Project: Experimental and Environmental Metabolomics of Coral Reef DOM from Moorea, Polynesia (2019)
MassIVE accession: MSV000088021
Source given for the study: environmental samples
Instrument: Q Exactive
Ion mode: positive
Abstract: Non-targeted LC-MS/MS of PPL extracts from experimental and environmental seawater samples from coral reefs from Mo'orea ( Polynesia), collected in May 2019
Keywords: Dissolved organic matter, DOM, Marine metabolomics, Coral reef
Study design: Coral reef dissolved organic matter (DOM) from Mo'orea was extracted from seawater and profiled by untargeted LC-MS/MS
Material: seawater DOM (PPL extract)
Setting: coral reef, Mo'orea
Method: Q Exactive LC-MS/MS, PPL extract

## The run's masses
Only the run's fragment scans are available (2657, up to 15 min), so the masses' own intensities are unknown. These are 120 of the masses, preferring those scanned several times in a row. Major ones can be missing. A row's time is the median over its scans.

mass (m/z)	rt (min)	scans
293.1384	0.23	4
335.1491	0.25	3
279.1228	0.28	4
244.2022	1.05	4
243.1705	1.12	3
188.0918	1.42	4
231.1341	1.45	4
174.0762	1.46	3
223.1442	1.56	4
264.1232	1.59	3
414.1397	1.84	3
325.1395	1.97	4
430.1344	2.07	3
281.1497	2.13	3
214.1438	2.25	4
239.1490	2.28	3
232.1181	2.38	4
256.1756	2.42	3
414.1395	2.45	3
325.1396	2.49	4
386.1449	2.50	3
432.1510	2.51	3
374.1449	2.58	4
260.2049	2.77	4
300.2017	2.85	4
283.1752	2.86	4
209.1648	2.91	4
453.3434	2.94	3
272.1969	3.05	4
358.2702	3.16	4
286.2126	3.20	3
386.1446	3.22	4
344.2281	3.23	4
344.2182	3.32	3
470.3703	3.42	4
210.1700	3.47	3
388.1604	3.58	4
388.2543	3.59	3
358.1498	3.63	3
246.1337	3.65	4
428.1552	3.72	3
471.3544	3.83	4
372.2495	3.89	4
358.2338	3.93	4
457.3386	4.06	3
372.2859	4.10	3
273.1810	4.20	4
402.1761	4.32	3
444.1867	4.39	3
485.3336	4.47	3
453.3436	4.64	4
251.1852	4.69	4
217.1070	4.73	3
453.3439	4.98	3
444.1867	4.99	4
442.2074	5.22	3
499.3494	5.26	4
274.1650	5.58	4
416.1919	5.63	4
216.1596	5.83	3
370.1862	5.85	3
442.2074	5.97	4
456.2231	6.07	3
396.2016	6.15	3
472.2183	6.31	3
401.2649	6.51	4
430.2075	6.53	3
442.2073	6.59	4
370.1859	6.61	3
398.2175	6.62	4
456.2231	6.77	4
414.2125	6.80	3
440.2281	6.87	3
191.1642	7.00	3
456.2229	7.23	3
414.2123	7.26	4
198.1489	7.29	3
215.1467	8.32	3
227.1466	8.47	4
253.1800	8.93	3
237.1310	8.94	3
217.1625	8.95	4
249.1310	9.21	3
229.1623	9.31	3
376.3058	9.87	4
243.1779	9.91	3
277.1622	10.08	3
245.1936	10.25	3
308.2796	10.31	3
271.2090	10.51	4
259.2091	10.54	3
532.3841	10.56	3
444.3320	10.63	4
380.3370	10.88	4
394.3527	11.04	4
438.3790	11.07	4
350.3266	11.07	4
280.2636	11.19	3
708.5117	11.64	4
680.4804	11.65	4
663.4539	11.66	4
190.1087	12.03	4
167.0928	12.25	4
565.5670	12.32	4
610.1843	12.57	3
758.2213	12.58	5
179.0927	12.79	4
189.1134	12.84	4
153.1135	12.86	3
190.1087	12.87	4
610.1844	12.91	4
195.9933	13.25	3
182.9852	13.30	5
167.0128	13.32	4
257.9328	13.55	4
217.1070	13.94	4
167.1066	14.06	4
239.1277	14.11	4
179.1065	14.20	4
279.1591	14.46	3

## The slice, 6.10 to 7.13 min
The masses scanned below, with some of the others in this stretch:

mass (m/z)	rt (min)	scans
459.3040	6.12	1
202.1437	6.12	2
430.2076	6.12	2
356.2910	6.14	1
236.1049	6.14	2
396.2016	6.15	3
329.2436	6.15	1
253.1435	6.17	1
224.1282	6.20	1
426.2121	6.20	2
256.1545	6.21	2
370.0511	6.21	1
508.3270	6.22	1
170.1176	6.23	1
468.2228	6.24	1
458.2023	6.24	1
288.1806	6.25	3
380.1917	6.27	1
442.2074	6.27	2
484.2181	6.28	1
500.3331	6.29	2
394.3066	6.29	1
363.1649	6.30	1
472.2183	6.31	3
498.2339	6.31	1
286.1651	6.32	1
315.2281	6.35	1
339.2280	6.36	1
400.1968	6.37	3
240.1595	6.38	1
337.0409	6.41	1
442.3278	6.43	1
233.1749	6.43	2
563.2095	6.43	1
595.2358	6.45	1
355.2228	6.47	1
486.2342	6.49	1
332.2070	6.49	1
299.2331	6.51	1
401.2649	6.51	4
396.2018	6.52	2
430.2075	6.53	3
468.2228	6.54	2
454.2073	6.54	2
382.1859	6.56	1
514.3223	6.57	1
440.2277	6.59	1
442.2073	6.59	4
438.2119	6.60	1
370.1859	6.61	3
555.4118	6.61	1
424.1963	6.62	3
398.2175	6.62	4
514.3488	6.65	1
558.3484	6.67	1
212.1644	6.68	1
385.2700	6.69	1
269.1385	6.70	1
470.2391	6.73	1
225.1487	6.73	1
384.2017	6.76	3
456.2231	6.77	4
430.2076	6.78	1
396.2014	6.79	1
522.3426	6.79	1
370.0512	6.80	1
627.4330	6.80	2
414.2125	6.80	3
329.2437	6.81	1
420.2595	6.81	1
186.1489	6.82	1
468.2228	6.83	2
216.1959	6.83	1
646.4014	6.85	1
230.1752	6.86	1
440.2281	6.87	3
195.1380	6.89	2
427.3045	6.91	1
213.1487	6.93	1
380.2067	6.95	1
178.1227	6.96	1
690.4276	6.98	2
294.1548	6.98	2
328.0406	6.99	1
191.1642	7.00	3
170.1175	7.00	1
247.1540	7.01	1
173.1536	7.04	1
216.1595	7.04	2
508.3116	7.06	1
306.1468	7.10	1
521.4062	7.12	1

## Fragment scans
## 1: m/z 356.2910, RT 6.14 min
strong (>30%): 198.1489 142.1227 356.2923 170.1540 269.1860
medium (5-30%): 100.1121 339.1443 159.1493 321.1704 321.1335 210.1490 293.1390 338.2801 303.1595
Likely formula C19H37N3O3 ([M+H]+, ion C19H38N3O3+). Confidence 0.87.
Assigned peaks:
- m/z 100.1121 C6H14N+
- m/z 142.1227 C8H16NO+
- m/z 159.1493 C8H19N2O+
- m/z 170.1540 C10H20NO+
- m/z 198.1489 C11H20NO2+
- m/z 210.1490 C12H20NO2+
- m/z 269.1860 C14H25N2O3+ loss of C5H13N
- m/z 338.2801 C19H36N3O2+ loss of H2O
- m/z 356.2923 precursor

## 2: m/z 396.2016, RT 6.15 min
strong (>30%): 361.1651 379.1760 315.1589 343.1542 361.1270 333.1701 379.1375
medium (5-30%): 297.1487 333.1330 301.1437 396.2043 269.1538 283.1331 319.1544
Likely formula C20H26O7 ([M+NH4]+, ion C20H30NO7+). Confidence 0.99.
Assigned peaks:
- m/z 269.1538 C18H21O2+
- m/z 283.1331 C18H19O3+
- m/z 297.1487 C19H21O3+
- m/z 301.1437 C18H21O4+
- m/z 315.1589 C19H23O4+
- m/z 319.1544 C18H23O5+ loss of C2H7NO2
- m/z 333.1330 C18H21O6+
- m/z 333.1701 C19H25O5+ loss of CH5NO2
- m/z 343.1542 C20H23O5+ loss of 2 H2O + NH3
- m/z 361.1651 C20H25O6+ loss of H2O + NH3
- m/z 379.1760 C20H27O7+ loss of NH3
- m/z 396.2043 precursor

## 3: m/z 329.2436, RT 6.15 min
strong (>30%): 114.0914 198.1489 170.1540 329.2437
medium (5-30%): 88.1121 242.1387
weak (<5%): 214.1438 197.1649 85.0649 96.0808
Likely formula C17H32N2O4 ([M+H]+, ion C17H33N2O4+). Confidence 1.00.
Assigned peaks:
- m/z 88.1121 C5H14N+
- m/z 114.0914 C6H12NO+
- m/z 170.1540 C10H20NO+
- m/z 197.1649 C11H21N2O+
- m/z 198.1489 C11H20NO2+
- m/z 214.1438 C11H20NO3+
- m/z 242.1387 C12H20NO4+ loss of C5H13N
- m/z 329.2437 precursor
Possible structures for C17H32N2O4 [M+H]+ (probability):
- CCCCCNC(=O)CCCCC(=O)NCCCCCC(=O)O (in silico): 21%
- something else: 79%

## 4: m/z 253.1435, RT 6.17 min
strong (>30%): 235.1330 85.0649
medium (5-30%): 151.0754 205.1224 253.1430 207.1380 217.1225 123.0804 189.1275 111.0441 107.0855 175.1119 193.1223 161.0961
Likely formula C14H20O4 ([M+H]+, ion C14H21O4+). Confidence 0.87.
Assigned peaks:
- m/z 85.0649 C5H9O+
- m/z 107.0855 C8H11+
- m/z 111.0441 C6H7O2+
- m/z 123.0804 C8H11O+
- m/z 151.0754 C9H11O2+
- m/z 161.0961 C11H13O+ loss of C3H8O3
- m/z 175.1119 C12H15O+ loss of C2H6O3
- m/z 189.1275 C13H17O+ loss of CH2O2 + H2O
- m/z 193.1223 C12H17O2+ loss of C2H4O2
- m/z 205.1224 C13H17O2+ loss of CH4O2
- m/z 207.1380 C13H19O2+ loss of CH2O2
- m/z 217.1225 C14H17O2+ loss of 2 H2O
- m/z 235.1330 C14H19O3+ loss of H2O
- m/z 253.1430 precursor

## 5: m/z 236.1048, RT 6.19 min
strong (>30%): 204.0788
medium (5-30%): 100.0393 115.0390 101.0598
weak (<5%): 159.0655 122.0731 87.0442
Likely formula C10H18ClNO3 ([M+H]+, ion C10H19ClNO3+). Confidence 0.81.
Assigned peaks:
- m/z 100.0393 C4H6NO2+
- m/z 101.0598 C5H9O2+
- m/z 115.0390 C5H7O3+
- m/z 122.0731 C5H13ClN+
- m/z 204.0788 C9H15ClNO2+ loss of CH4O
Possible structures for C10H18ClNO3 [M+H]+ (probability):
- COC(=O)CCC(=O)NCCCCCCl (in silico): 23%
- something else: 77%

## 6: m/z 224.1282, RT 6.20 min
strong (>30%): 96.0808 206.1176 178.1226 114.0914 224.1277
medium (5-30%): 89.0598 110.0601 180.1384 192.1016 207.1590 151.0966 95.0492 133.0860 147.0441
Composition C12H18NO3+; not identified further. Confidence 1.00.
Assigned peaks:
- m/z 95.0492 C6H7O+
- m/z 96.0808 C6H10N+
- m/z 110.0601 C6H8NO+
- m/z 114.0914 C6H12NO+
- m/z 147.0441 C9H7O2+
- m/z 178.1226 C11H16NO+ loss of CH2O2
- m/z 180.1384 C11H18NO+ loss of CO2
- m/z 192.1016 C11H14NO2+ loss of CH4O
- m/z 206.1176 C12H16NO2+ loss of H2O
- m/z 224.1277 precursor

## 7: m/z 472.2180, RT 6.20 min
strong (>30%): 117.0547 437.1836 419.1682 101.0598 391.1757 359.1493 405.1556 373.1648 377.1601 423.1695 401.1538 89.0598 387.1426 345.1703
Composition C22H34NO10+; not identified further. Confidence 0.99.
Assigned peaks:
- m/z 89.0598 C4H9O2+
- m/z 101.0598 C5H9O2+
- m/z 117.0547 C5H9O3+
- m/z 345.1703 C20H25O5+
- m/z 359.1493 C20H23O6+
- m/z 373.1648 C21H25O6+
- m/z 377.1601 C20H25O7+
- m/z 391.1757 C21H27O7+
- m/z 405.1556 C21H25O8+

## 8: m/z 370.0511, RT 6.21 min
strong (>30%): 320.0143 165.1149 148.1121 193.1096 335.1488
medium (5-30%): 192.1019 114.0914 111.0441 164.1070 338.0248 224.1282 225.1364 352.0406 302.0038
Neutral losses: H2O to 352.0406, CH4O to 338.0248. Fragments with one fitting formula: 164.1070 C10H14NO+, 148.1121 C10H14N+, 114.0914 C6H12NO+, 111.0441 C6H7O2+. Formula candidates: C16H17ClNO5S+, score 0.12.

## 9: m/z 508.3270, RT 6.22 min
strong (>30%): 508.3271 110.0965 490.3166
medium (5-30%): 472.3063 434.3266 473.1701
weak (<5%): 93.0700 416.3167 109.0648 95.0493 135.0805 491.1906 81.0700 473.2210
Composition C28H46NO7+; not identified further. Confidence 1.00.
Assigned peaks:
- m/z 81.0700 C6H9+
- m/z 93.0700 C7H9+
- m/z 95.0493 C6H7O+
- m/z 109.0648 C7H9O+
- m/z 110.0965 C7H12N+
- m/z 135.0805 C9H11O+
- m/z 416.3167 C26H42NO3+ loss of C2H4O4
- m/z 434.3266 C26H44NO4+ loss of C2H2O3
- m/z 472.3063 C28H42NO5+ loss of 2 H2O
- m/z 490.3166 C28H44NO6+ loss of H2O
- m/z 508.3271 precursor

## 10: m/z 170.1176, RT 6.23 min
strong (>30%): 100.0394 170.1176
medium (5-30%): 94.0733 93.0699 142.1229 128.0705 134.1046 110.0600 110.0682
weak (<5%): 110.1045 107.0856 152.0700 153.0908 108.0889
Composition C9H16NO2+; not identified further. Possibly formed in the source. Confidence 1.00.
Assigned peaks:
- m/z 93.0699 C7H9+ loss of C2H7NO2
- m/z 100.0394 C4H6NO2+ loss of C5H10
- m/z 107.0856 C8H11+ loss of CH5NO2
- m/z 110.0600 C6H8NO+ loss of C3H8O
- m/z 128.0705 C6H10NO2+ loss of C3H6
- m/z 142.1229 C8H16NO+ loss of CO
- m/z 170.1176 precursor

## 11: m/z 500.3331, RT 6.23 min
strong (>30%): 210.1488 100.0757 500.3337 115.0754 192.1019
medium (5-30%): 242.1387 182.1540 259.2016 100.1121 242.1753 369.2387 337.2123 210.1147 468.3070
Likely formula C25H45N3O7 ([M+H]+, ion C25H46N3O7+). Confidence 0.88.
Assigned peaks:
- m/z 100.0757 C5H10NO+
- m/z 100.1121 C6H14N+
- m/z 115.0754 C6H11O2+
- m/z 182.1540 C11H20NO+
- m/z 192.1019 C11H14NO2+
- m/z 210.1147 C14H14N2+•
- m/z 210.1488 C12H20NO2+
- m/z 242.1387 C12H20NO4+
- m/z 242.1753 C13H24NO3+
- m/z 259.2016 C13H27N2O3+
- m/z 337.2123 C18H29N2O4+
- m/z 369.2387 C19H33N2O5+
- m/z 468.3070 C24H42N3O6+ loss of CH4O
- m/z 500.3337 precursor

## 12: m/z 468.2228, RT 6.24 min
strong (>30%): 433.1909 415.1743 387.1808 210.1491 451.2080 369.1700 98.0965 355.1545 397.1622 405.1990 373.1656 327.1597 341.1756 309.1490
Composition C23H34NO9+; not identified further. Confidence 0.99.
Assigned peaks:
- m/z 210.1491 C12H20NO2+
- m/z 309.1490 C20H21O3+
- m/z 327.1597 C20H23O4+
- m/z 341.1756 C21H25O4+
- m/z 355.1545 C21H23O5+
- m/z 369.1700 C22H25O5+
- m/z 373.1656 C21H25O6+
- m/z 387.1808 C22H27O6+
- m/z 405.1990 C18H31NO9+•
- m/z 415.1743 C23H27O7+ loss of 2 H2O + NH3

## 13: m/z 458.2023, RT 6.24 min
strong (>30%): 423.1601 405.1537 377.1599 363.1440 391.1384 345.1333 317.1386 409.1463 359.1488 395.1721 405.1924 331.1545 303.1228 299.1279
Likely formula C21H28O10 ([M+NH4]+, ion C21H32NO10+). Confidence 0.96.
Assigned peaks:
- m/z 299.1279 C18H19O4+
- m/z 317.1386 C18H21O5+
- m/z 331.1545 C19H23O5+
- m/z 345.1333 C19H21O6+
- m/z 359.1488 C20H23O6+
- m/z 363.1440 C19H23O7+
- m/z 377.1599 C20H25O7+
- m/z 391.1384 C20H23O8+
- m/z 405.1537 C21H25O8+ loss of 2 H2O + NH3

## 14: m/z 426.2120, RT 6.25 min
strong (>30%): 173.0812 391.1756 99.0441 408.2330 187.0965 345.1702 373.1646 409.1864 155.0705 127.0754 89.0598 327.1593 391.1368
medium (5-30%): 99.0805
Likely formula C21H28O8 ([M+NH4]+, ion C21H32NO8+). Confidence 0.98.
Assigned peaks:
- m/z 89.0598 C4H9O2+
- m/z 99.0441 C5H7O2+
- m/z 99.0805 C6H11O+
- m/z 127.0754 C7H11O2+
- m/z 155.0705 C8H11O3+
- m/z 173.0812 C8H13O4+
- m/z 187.0965 C9H15O4+
- m/z 327.1593 C20H23O4+
- m/z 345.1702 C20H25O5+
- m/z 373.1646 C21H25O6+ loss of 2 H2O + NH3
- m/z 391.1756 C21H27O7+ loss of H2O + NH3
- m/z 409.1864 C21H29O8+ loss of NH3

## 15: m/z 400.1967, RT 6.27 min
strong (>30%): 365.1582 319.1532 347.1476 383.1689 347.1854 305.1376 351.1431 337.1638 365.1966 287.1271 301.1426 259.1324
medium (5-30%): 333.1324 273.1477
Likely formula C19H26O8 ([M+NH4]+, ion C19H30NO8+). Confidence 0.98.
Assigned peaks:
- m/z 259.1324 C16H19O3+
- m/z 273.1477 C17H21O3+
- m/z 287.1271 C17H19O4+
- m/z 301.1426 C18H21O4+
- m/z 305.1376 C17H21O5+
- m/z 319.1532 C18H23O5+
- m/z 333.1324 C18H21O6+
- m/z 337.1638 C18H25O6+ loss of CH5NO2
- m/z 351.1431 C18H23O7+

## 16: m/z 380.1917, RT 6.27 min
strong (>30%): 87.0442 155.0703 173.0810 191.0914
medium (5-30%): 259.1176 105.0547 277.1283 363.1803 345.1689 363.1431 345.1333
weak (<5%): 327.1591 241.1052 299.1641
[M+NH4]+ of C16H26O9, probably CC(O)CC(=O)OC(C)CC(=O)OC(C)CC(=O)OC(C)CC(=O)O. Confidence 0.71.
Assigned peaks:
- m/z 87.0442 C4H7O2+
- m/z 105.0547 C4H9O3+
- m/z 155.0703 C8H11O3+
- m/z 173.0810 C8H13O4+
- m/z 191.0914 C8H15O5+
- m/z 259.1176 C12H19O6+
- m/z 277.1283 C12H21O7+
Possible structures for C16H26O9 [M+NH4]+ (probability):
- CC(O)CC(=O)OC(C)CC(=O)OC(C)CC(=O)OC(C)CC(=O)O: 71%
- something else: 29%

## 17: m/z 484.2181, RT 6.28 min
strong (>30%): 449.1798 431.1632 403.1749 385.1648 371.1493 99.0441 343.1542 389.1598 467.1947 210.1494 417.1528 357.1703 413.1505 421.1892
Composition C23H34NO10+; not identified further. Confidence 0.95.
Assigned peaks:
- m/z 99.0441 C5H7O2+
- m/z 210.1494 C12H20NO2+
- m/z 343.1542 C20H23O5+
- m/z 357.1703 C21H25O5+
- m/z 371.1493 C21H23O6+
- m/z 385.1648 C22H25O6+
- m/z 389.1598 C21H25O7+
- m/z 403.1749 C22H27O7+
- m/z 449.1798 C23H29O9+ loss of H2O + NH3

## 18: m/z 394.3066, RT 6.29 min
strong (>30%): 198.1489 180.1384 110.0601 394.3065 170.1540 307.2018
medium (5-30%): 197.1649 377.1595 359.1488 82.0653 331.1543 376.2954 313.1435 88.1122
Composition C22H40N3O3+; not identified further. Confidence 0.97.
Assigned peaks:
- m/z 82.0653 C5H8N+
- m/z 88.1122 C5H14N+
- m/z 110.0601 C6H8NO+
- m/z 170.1540 C10H20NO+
- m/z 180.1384 C11H18NO+
- m/z 197.1649 C11H21N2O+
- m/z 198.1489 C11H20NO2+
- m/z 307.2018 C17H27N2O3+ loss of C5H13N
- m/z 376.2954 C22H38N3O2+ loss of H2O
- m/z 394.3065 precursor

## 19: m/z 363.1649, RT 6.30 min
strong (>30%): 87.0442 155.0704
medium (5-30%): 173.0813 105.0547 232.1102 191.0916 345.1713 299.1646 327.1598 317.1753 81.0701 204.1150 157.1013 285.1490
Elutes with scan 16, and together they fit one molecule, C16H26O9, as [M+NH4]+ there and [M+H]+ here. The ion is then C16H27O9+.
Assigned peaks:
- m/z 81.0701 C6H9+
- m/z 87.0442 C4H7O2+
- m/z 105.0547 C4H9O3+
- m/z 155.0704 C8H11O3+
- m/z 157.1013 C12H13+
- m/z 173.0813 C8H13O4+
- m/z 191.0916 C8H15O5+
- m/z 232.1102 C14H16O3+•
Possible structures for C16H26O9 [M+H]+ (probability):
- CC(O)CC(=O)OC(C)CC(=O)OC(C)CC(=O)OC(C)CC(=O)O: 50%
- something else: 50%

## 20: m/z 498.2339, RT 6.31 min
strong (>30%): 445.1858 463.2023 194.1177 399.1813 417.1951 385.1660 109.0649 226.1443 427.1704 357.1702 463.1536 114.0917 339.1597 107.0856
Composition C24H36NO10+; not identified further. Confidence 1.00.
Assigned peaks:
- m/z 107.0856 C8H11+
- m/z 109.0649 C7H9O+
- m/z 194.1177 C11H16NO2+
- m/z 226.1443 C12H20NO3+
- m/z 339.1597 C21H23O4+
- m/z 357.1702 C21H25O5+
- m/z 385.1660 C22H25O6+
- m/z 399.1813 C23H27O6+
- m/z 445.1858 C24H29O8+ loss of 2 H2O + NH3

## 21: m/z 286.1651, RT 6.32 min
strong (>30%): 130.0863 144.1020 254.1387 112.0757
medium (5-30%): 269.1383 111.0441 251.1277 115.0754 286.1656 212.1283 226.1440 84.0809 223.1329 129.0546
Composition C14H24NO5+; not identified further. Confidence 0.91.
Assigned peaks:
- m/z 84.0809 C5H10N+
- m/z 111.0441 C6H7O2+
- m/z 112.0757 C6H10NO+
- m/z 115.0754 C6H11O2+
- m/z 129.0546 C6H9O3+
- m/z 130.0863 C6H12NO2+
- m/z 144.1020 C7H14NO2+
- m/z 212.1283 C11H18NO3+ loss of C3H6O2
- m/z 223.1329 C13H19O3+ loss of CH5NO2
- m/z 226.1440 C12H20NO3+ loss of C2H4O2
- m/z 251.1277 C14H19O4+ loss of H2O + NH3
- m/z 254.1387 C13H20NO4+ loss of CH4O
- m/z 269.1383 C14H21O5+ loss of NH3
- m/z 286.1656 precursor

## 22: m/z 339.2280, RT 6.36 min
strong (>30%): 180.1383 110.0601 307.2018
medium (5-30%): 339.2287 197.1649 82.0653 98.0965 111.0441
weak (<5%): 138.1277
Likely formula C18H30N2O4 ([M+H]+, ion C18H31N2O4+). Confidence 0.87.
Assigned peaks:
- m/z 82.0653 C5H8N+
- m/z 98.0965 C6H12N+
- m/z 110.0601 C6H8NO+
- m/z 111.0441 C6H7O2+
- m/z 180.1383 C11H18NO+
- m/z 197.1649 C11H21N2O+
- m/z 307.2018 C17H27N2O3+ loss of CH4O
- m/z 339.2287 precursor

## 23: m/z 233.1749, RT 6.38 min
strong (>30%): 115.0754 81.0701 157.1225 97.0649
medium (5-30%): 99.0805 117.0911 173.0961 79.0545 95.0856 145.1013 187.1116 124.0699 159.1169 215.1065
Likely formula C12H24O4 ([M+H]+, ion C12H25O4+). Confidence 0.70.
Assigned peaks:
- m/z 79.0545 C6H7+
- m/z 81.0701 C6H9+
- m/z 95.0856 C7H11+
- m/z 97.0649 C6H9O+
- m/z 99.0805 C6H11O+
- m/z 115.0754 C6H11O2+
- m/z 117.0911 C6H13O2+
- m/z 145.1013 C11H13+
- m/z 157.1225 C9H17O2+ loss of C3H8O2

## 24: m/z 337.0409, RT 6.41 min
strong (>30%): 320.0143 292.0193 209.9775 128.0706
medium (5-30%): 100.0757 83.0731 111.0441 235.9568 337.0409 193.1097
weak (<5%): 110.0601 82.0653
Neutral losses: NH3 to 320.0143, CH3NO to 292.0193. Formula candidates: C8H15N2NaO9P+, score 0.60; C15H14ClN2O3S+, score 0.35. Top candidate: [M+Na]+ of C8H15N2O9P. Assuming C8H15N2NaO9P+: fragments: 320.0143 C8H12NNaO9P+, 292.0193 C7H12NNaO8P+, 235.9568 C3H4NNaO8P+, 209.9775 C2H6NNaO7P+, 128.0706 C6H10NO2+, 111.0441 C6H7O2+, 100.0757 C5H10NO+.

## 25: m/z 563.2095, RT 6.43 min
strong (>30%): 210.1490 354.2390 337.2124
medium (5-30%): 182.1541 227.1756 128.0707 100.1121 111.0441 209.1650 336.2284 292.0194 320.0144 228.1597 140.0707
Fragments with one fitting formula: 140.0707 C7H10NO2+, 128.0707 C6H10NO2+, 111.0441 C6H7O2+, 100.1121 C6H14N+.

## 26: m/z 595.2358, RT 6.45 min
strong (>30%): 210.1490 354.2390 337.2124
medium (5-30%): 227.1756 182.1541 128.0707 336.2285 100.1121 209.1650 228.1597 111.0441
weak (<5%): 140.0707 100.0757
Fragments with one fitting formula: 128.0707 C6H10NO2+, 111.0441 C6H7O2+, 100.1121 C6H14N+.

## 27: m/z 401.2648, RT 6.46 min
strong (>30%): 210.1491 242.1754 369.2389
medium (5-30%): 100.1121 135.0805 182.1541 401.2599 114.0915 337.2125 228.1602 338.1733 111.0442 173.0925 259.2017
[M+H]+ of C20H36N2O6; a weak lead is COC(=O)CCCCC(=O)NCCCCCCNC(=O)CCCCC(=O)OC or something close to it. Confidence 0.51.
Assigned peaks:
- m/z 100.1121 C6H14N+
- m/z 111.0442 C6H7O2+
- m/z 114.0915 C6H12NO+
- m/z 135.0805 C9H11O+
- m/z 173.0925 C7H13N2O3+
- m/z 182.1541 C11H20NO+
- m/z 210.1491 C12H20NO2+
- m/z 228.1602 C12H22NO3+
- m/z 242.1754 C13H24NO3+
- m/z 259.2017 C13H27N2O3+
- m/z 337.2125 C18H29N2O4+
- m/z 369.2389 C19H33N2O5+ loss of CH4O
Possible structures for C20H36N2O6 [M+H]+ (probability):
- COC(=O)CCCCC(=O)NCCCCCCNC(=O)CCCCC(=O)OC: 10%
- something else: 90%

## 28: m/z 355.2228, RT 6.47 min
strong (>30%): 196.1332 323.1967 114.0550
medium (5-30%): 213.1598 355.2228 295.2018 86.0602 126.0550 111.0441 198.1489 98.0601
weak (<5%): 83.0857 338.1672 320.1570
Likely formula C18H30N2O5 ([M+H]+, ion C18H31N2O5+). Confidence 0.76.
Assigned peaks:
- m/z 83.0857 C6H11+
- m/z 86.0602 C4H8NO+
- m/z 98.0601 C5H8NO+
- m/z 111.0441 C6H7O2+
- m/z 114.0550 C5H8NO2+
- m/z 126.0550 C6H8NO2+
- m/z 196.1332 C11H18NO2+
- m/z 198.1489 C11H20NO2+
- m/z 213.1598 C11H21N2O2+
- m/z 295.2018 C16H27N2O3+ loss of C2H4O2
- m/z 323.1967 C17H27N2O4+ loss of CH4O
- m/z 355.2228 precursor

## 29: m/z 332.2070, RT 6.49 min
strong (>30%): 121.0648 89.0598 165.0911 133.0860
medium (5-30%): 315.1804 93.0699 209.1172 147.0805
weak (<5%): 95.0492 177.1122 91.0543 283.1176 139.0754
[M+NH4]+ of C16H26O6, probably 2-[2-[2-[2-(2-phenoxyethoxy)ethoxy]ethoxy]ethoxy]ethanol, OCCOCCOCCOCCOCCOc1ccccc1. Confidence 0.76.
Assigned peaks:
- m/z 89.0598 C4H9O2+
- m/z 91.0543 C7H7+
- m/z 93.0699 C7H9+
- m/z 95.0492 C6H7O+
- m/z 121.0648 C8H9O+
- m/z 133.0860 C6H13O3+
- m/z 147.0805 C10H11O+
- m/z 165.0911 C10H13O2+
- m/z 177.1122 C8H17O4+
- m/z 315.1804 C16H27O6+ loss of NH3
Possible structures for C16H26O6 [M+NH4]+ (probability):
- 2-[2-[2-[2-(2-phenoxyethoxy)ethoxy]ethoxy]ethoxy]ethanol, OCCOCCOCCOCCOCCOc1ccccc1: 76%
- something else: 24%

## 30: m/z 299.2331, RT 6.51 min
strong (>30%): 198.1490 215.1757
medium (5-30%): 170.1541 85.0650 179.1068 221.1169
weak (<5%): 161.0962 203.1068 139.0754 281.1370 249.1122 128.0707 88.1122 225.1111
Likely formula C16H30N2O3 ([M+H]+, ion C16H31N2O3+). Confidence 0.89.
Assigned peaks:
- m/z 85.0650 C5H9O+
- m/z 161.0962 C11H13O+
- m/z 170.1541 C10H20NO+
- m/z 198.1490 C11H20NO2+
- m/z 215.1757 C11H23N2O2+ loss of C5H8O

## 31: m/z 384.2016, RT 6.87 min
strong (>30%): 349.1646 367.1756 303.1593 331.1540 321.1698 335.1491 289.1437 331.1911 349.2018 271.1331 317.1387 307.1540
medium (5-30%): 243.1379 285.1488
Likely formula C19H26O7 ([M+NH4]+, ion C19H30NO7+). Confidence 0.97.
Assigned peaks:
- m/z 243.1379 C16H19O2+
- m/z 271.1331 C17H19O3+
- m/z 285.1488 C18H21O3+
- m/z 289.1437 C17H21O4+
- m/z 303.1593 C18H23O4+
- m/z 307.1540 C17H23O5+ loss of C2H7NO2
- m/z 317.1387 C18H21O5+
- m/z 321.1698 C18H25O5+ loss of CH5NO2
- m/z 331.1540 C19H23O5+ loss of 2 H2O + NH3
- m/z 335.1491 C18H23O6+
- m/z 349.1646 C19H25O6+ loss of H2O + NH3
- m/z 367.1756 C19H27O7+ loss of NH3

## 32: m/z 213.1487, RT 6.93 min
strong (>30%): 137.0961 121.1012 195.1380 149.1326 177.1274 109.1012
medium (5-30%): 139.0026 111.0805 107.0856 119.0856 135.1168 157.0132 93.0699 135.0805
Likely formula C12H20O3 ([M+H]+, ion C12H21O3+). Confidence 0.93.
Assigned peaks:
- m/z 93.0699 C7H9+
- m/z 107.0856 C8H11+
- m/z 109.1012 C8H13+
- m/z 111.0805 C7H11O+
- m/z 119.0856 C9H11+
- m/z 121.1012 C9H13+ loss of C3H8O3
- m/z 135.0805 C9H11O+
- m/z 135.1168 C10H15+ loss of C2H6O3
- m/z 137.0961 C9H13O+ loss of C3H8O2
- m/z 149.1326 C11H17+ loss of CH2O2 + H2O
- m/z 177.1274 C12H17O+ loss of 2 H2O
- m/z 195.1380 C12H19O2+ loss of H2O

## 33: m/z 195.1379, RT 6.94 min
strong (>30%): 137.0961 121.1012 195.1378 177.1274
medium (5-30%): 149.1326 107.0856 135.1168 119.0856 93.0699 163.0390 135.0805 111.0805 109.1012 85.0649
Appears at about the same time as scan 32, and together they fit one molecule, C12H20O3, as [M+H]+ there and [M+H-H2O]+ here. The ion is then C12H19O2+.
Assigned peaks:
- m/z 85.0649 C5H9O+
- m/z 93.0699 C7H9+
- m/z 107.0856 C8H11+ loss of C4H8O2
- m/z 109.1012 C8H13+ loss of C4H6O2
- m/z 111.0805 C7H11O+ loss of C5H8O
- m/z 119.0856 C9H11+ loss of C3H8O2
- m/z 121.1012 C9H13+ loss of C3H6O2
- m/z 135.0805 C9H11O+ loss of C3H8O
- m/z 135.1168 C10H15+ loss of C2H4O2
- m/z 137.0961 C9H13O+ loss of C3H6O
- m/z 149.1326 C11H17+ loss of CH2O2
- m/z 177.1274 C12H17O+ loss of H2O
- m/z 195.1378 precursor

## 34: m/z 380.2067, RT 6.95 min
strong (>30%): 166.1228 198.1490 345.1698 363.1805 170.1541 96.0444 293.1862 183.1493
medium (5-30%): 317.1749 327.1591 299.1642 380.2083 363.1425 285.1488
Composition C20H30NO6+; not identified further. Confidence 1.00.
Assigned peaks:
- m/z 166.1228 C10H16NO+
- m/z 170.1541 C10H20NO+
- m/z 198.1490 C11H20NO2+
- m/z 285.1488 C18H21O3+
- m/z 299.1642 C19H23O3+
- m/z 317.1749 C19H25O4+ loss of CH5NO2
- m/z 327.1591 C20H23O4+ loss of 2 H2O + NH3
- m/z 345.1698 C20H25O5+ loss of H2O + NH3
- m/z 363.1805 C20H27O6+ loss of NH3
- m/z 380.2083 precursor

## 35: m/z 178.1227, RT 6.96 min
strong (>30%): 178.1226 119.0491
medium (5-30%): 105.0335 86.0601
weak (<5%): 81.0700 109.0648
Likely formula C11H15NO ([M+H]+, ion C11H16NO+). Confidence 1.00.
Assigned peaks:
- m/z 81.0700 C6H9+ loss of C5H7NO
- m/z 86.0601 C4H8NO+ loss of C7H8
- m/z 105.0335 C7H5O+ loss of C4H11N
- m/z 119.0491 C8H7O+ loss of C3H9N
- m/z 178.1226 precursor

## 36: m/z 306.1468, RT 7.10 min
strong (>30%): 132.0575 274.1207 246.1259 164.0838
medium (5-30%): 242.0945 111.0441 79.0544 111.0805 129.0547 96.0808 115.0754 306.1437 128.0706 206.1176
Tentative composition C14H25ClNO4+. Confidence 0.63.
Assigned peaks:
- m/z 79.0544 C6H7+
- m/z 96.0808 C6H10N+
- m/z 111.0441 C6H7O2+
- m/z 111.0805 C7H11O+
- m/z 115.0754 C6H11O2+
- m/z 128.0706 C6H10NO2+
- m/z 129.0547 C6H9O3+
- m/z 132.0575 C6H11ClN+
- m/z 164.0838 C7H15ClNO+
- m/z 206.1176 C12H16NO2+
- m/z 242.0945 C12H17ClNO2+
- m/z 246.1259 C12H21ClNO2+ loss of C2H4O2
- m/z 274.1207 C13H21ClNO3+ loss of CH4O
- m/z 306.1437 precursor
Possible structures for C14H24ClNO4 [M+H]+ (probability):
- 8-[(4-chloro-2-hydroxycyclohexyl)amino]-8-oxooctanoic acid, O=C(O)CCCCCCC(=O)NC1CCC(Cl)CC1O: 13%
- something else: 87%

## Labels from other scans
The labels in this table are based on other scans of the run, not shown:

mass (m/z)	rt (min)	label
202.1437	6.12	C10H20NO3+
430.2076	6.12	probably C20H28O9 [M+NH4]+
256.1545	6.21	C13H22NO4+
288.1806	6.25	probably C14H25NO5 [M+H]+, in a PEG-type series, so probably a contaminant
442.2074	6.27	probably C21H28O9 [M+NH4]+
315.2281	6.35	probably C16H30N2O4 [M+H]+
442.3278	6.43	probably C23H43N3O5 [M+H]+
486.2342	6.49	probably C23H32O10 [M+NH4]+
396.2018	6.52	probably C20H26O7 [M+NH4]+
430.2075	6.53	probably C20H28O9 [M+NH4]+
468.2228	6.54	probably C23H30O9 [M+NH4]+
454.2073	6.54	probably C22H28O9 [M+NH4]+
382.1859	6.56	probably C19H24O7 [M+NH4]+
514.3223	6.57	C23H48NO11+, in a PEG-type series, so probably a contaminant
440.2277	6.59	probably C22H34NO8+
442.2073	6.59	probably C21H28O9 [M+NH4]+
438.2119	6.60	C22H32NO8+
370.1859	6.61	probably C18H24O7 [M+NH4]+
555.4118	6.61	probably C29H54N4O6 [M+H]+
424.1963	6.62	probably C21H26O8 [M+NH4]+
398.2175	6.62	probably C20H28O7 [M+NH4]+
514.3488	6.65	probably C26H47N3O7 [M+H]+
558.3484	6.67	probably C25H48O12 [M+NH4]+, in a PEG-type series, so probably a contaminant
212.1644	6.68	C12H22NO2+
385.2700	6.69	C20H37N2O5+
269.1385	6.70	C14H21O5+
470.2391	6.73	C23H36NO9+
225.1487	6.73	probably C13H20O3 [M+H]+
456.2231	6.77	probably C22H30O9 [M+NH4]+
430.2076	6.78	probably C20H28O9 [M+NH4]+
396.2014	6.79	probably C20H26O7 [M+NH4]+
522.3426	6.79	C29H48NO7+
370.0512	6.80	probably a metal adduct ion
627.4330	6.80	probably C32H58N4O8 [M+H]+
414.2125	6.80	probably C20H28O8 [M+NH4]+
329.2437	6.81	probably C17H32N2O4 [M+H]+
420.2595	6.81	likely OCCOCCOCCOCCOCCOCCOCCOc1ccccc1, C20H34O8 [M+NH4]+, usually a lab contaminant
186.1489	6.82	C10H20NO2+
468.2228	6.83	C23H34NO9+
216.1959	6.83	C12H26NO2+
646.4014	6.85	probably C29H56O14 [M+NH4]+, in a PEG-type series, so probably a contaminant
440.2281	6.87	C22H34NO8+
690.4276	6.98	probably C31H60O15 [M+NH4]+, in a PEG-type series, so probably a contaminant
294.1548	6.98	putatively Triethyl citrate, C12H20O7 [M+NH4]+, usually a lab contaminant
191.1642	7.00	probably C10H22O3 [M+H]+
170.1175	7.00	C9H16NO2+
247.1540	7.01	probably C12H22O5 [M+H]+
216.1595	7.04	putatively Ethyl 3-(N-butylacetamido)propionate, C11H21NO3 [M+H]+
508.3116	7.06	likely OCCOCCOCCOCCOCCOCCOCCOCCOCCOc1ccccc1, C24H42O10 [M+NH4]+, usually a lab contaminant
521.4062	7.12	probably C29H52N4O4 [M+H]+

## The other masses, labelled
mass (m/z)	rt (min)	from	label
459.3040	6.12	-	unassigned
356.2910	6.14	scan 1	probably C19H37N3O3 [M+H]+
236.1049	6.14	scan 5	probably C10H18ClNO3 [M+H]+
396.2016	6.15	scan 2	probably C20H26O7 [M+NH4]+
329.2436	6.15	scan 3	probably C17H32N2O4 [M+H]+
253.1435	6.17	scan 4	probably C14H20O4 [M+H]+
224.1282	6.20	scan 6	C12H18NO3+
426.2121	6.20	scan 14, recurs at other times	probably C21H28O8 [M+NH4]+ (perhaps background, or a peak's tail)
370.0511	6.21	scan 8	unassigned
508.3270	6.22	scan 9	C28H46NO7+
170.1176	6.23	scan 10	C9H16NO2+
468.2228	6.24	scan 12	C23H34NO9+
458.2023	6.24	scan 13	probably C21H28O10 [M+NH4]+
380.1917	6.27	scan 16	likely CC(O)CC(=O)OC(C)CC(=O)OC(C)CC(=O)OC(C)CC(=O)O, C16H26O9 [M+NH4]+
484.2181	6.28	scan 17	C23H34NO10+
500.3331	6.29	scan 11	probably C25H45N3O7 [M+H]+
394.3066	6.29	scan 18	C22H40N3O3+
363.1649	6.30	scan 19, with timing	probably [M+H]+ of the molecule that gives 380.1917 (C16H26O9)
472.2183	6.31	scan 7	C22H34NO10+
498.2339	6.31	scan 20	C24H36NO10+
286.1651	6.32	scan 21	C14H24NO5+
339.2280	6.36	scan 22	probably C18H30N2O4 [M+H]+
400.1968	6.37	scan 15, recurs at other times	probably C19H26O8 [M+NH4]+ (perhaps background, or a peak's tail)
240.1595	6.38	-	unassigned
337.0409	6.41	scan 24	unassigned
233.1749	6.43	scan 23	probably C12H24O4 [M+H]+
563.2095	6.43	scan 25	unassigned
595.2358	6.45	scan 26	unassigned
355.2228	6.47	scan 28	probably C18H30N2O5 [M+H]+
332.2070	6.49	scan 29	likely 2-[2-[2-[2-(2-phenoxyethoxy)ethoxy]ethoxy]ethoxy]ethanol, C16H26O6 [M+NH4]+, usually a lab contaminant
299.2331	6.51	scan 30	probably C16H30N2O3 [M+H]+
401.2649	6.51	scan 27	tentatively COC(=O)CCCCC(=O)NCCCCCCNC(=O)CCCCC(=O)OC or an isomer, C20H36N2O6 [M+H]+, usually a lab contaminant
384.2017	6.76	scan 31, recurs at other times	probably C19H26O7 [M+NH4]+ (perhaps background, or a peak's tail)
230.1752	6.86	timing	probably [M+NH4]+ of the molecule that gives 213.1487 (C12H20O3)
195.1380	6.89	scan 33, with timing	probably [M+H-H2O]+ of the molecule that gives 213.1487 (C12H20O3)
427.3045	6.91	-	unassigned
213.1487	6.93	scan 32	probably C12H20O3 [M+H]+
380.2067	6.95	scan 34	C20H30NO6+
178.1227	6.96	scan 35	probably C11H15NO [M+H]+
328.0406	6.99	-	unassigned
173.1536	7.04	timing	probably [M+H-H2O]+ of the molecule that gives 191.1642 (C10H22O3)
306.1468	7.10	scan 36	tentatively C14H25ClNO4+

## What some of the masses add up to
- At 6.27 min, 2 masses probably come from one molecule, likely CC(O)CC(=O)OC(C)CC(=O)OC(C)CC(=O)OC(C)CC(=O)O (C16H26O9): 380.1917 [M+NH4]+ and 363.1649 [M+H]+.
- At 6.93 min, 3 masses probably come from one molecule, C12H20O3: 213.1487 [M+H]+, 230.1752 [M+NH4]+ and 195.1380 [M+H-H2O]+.
- At 7.00 min, 2 masses probably come from one molecule, C10H22O3: 191.1642 [M+H]+ and 173.1536 [M+H-H2O]+.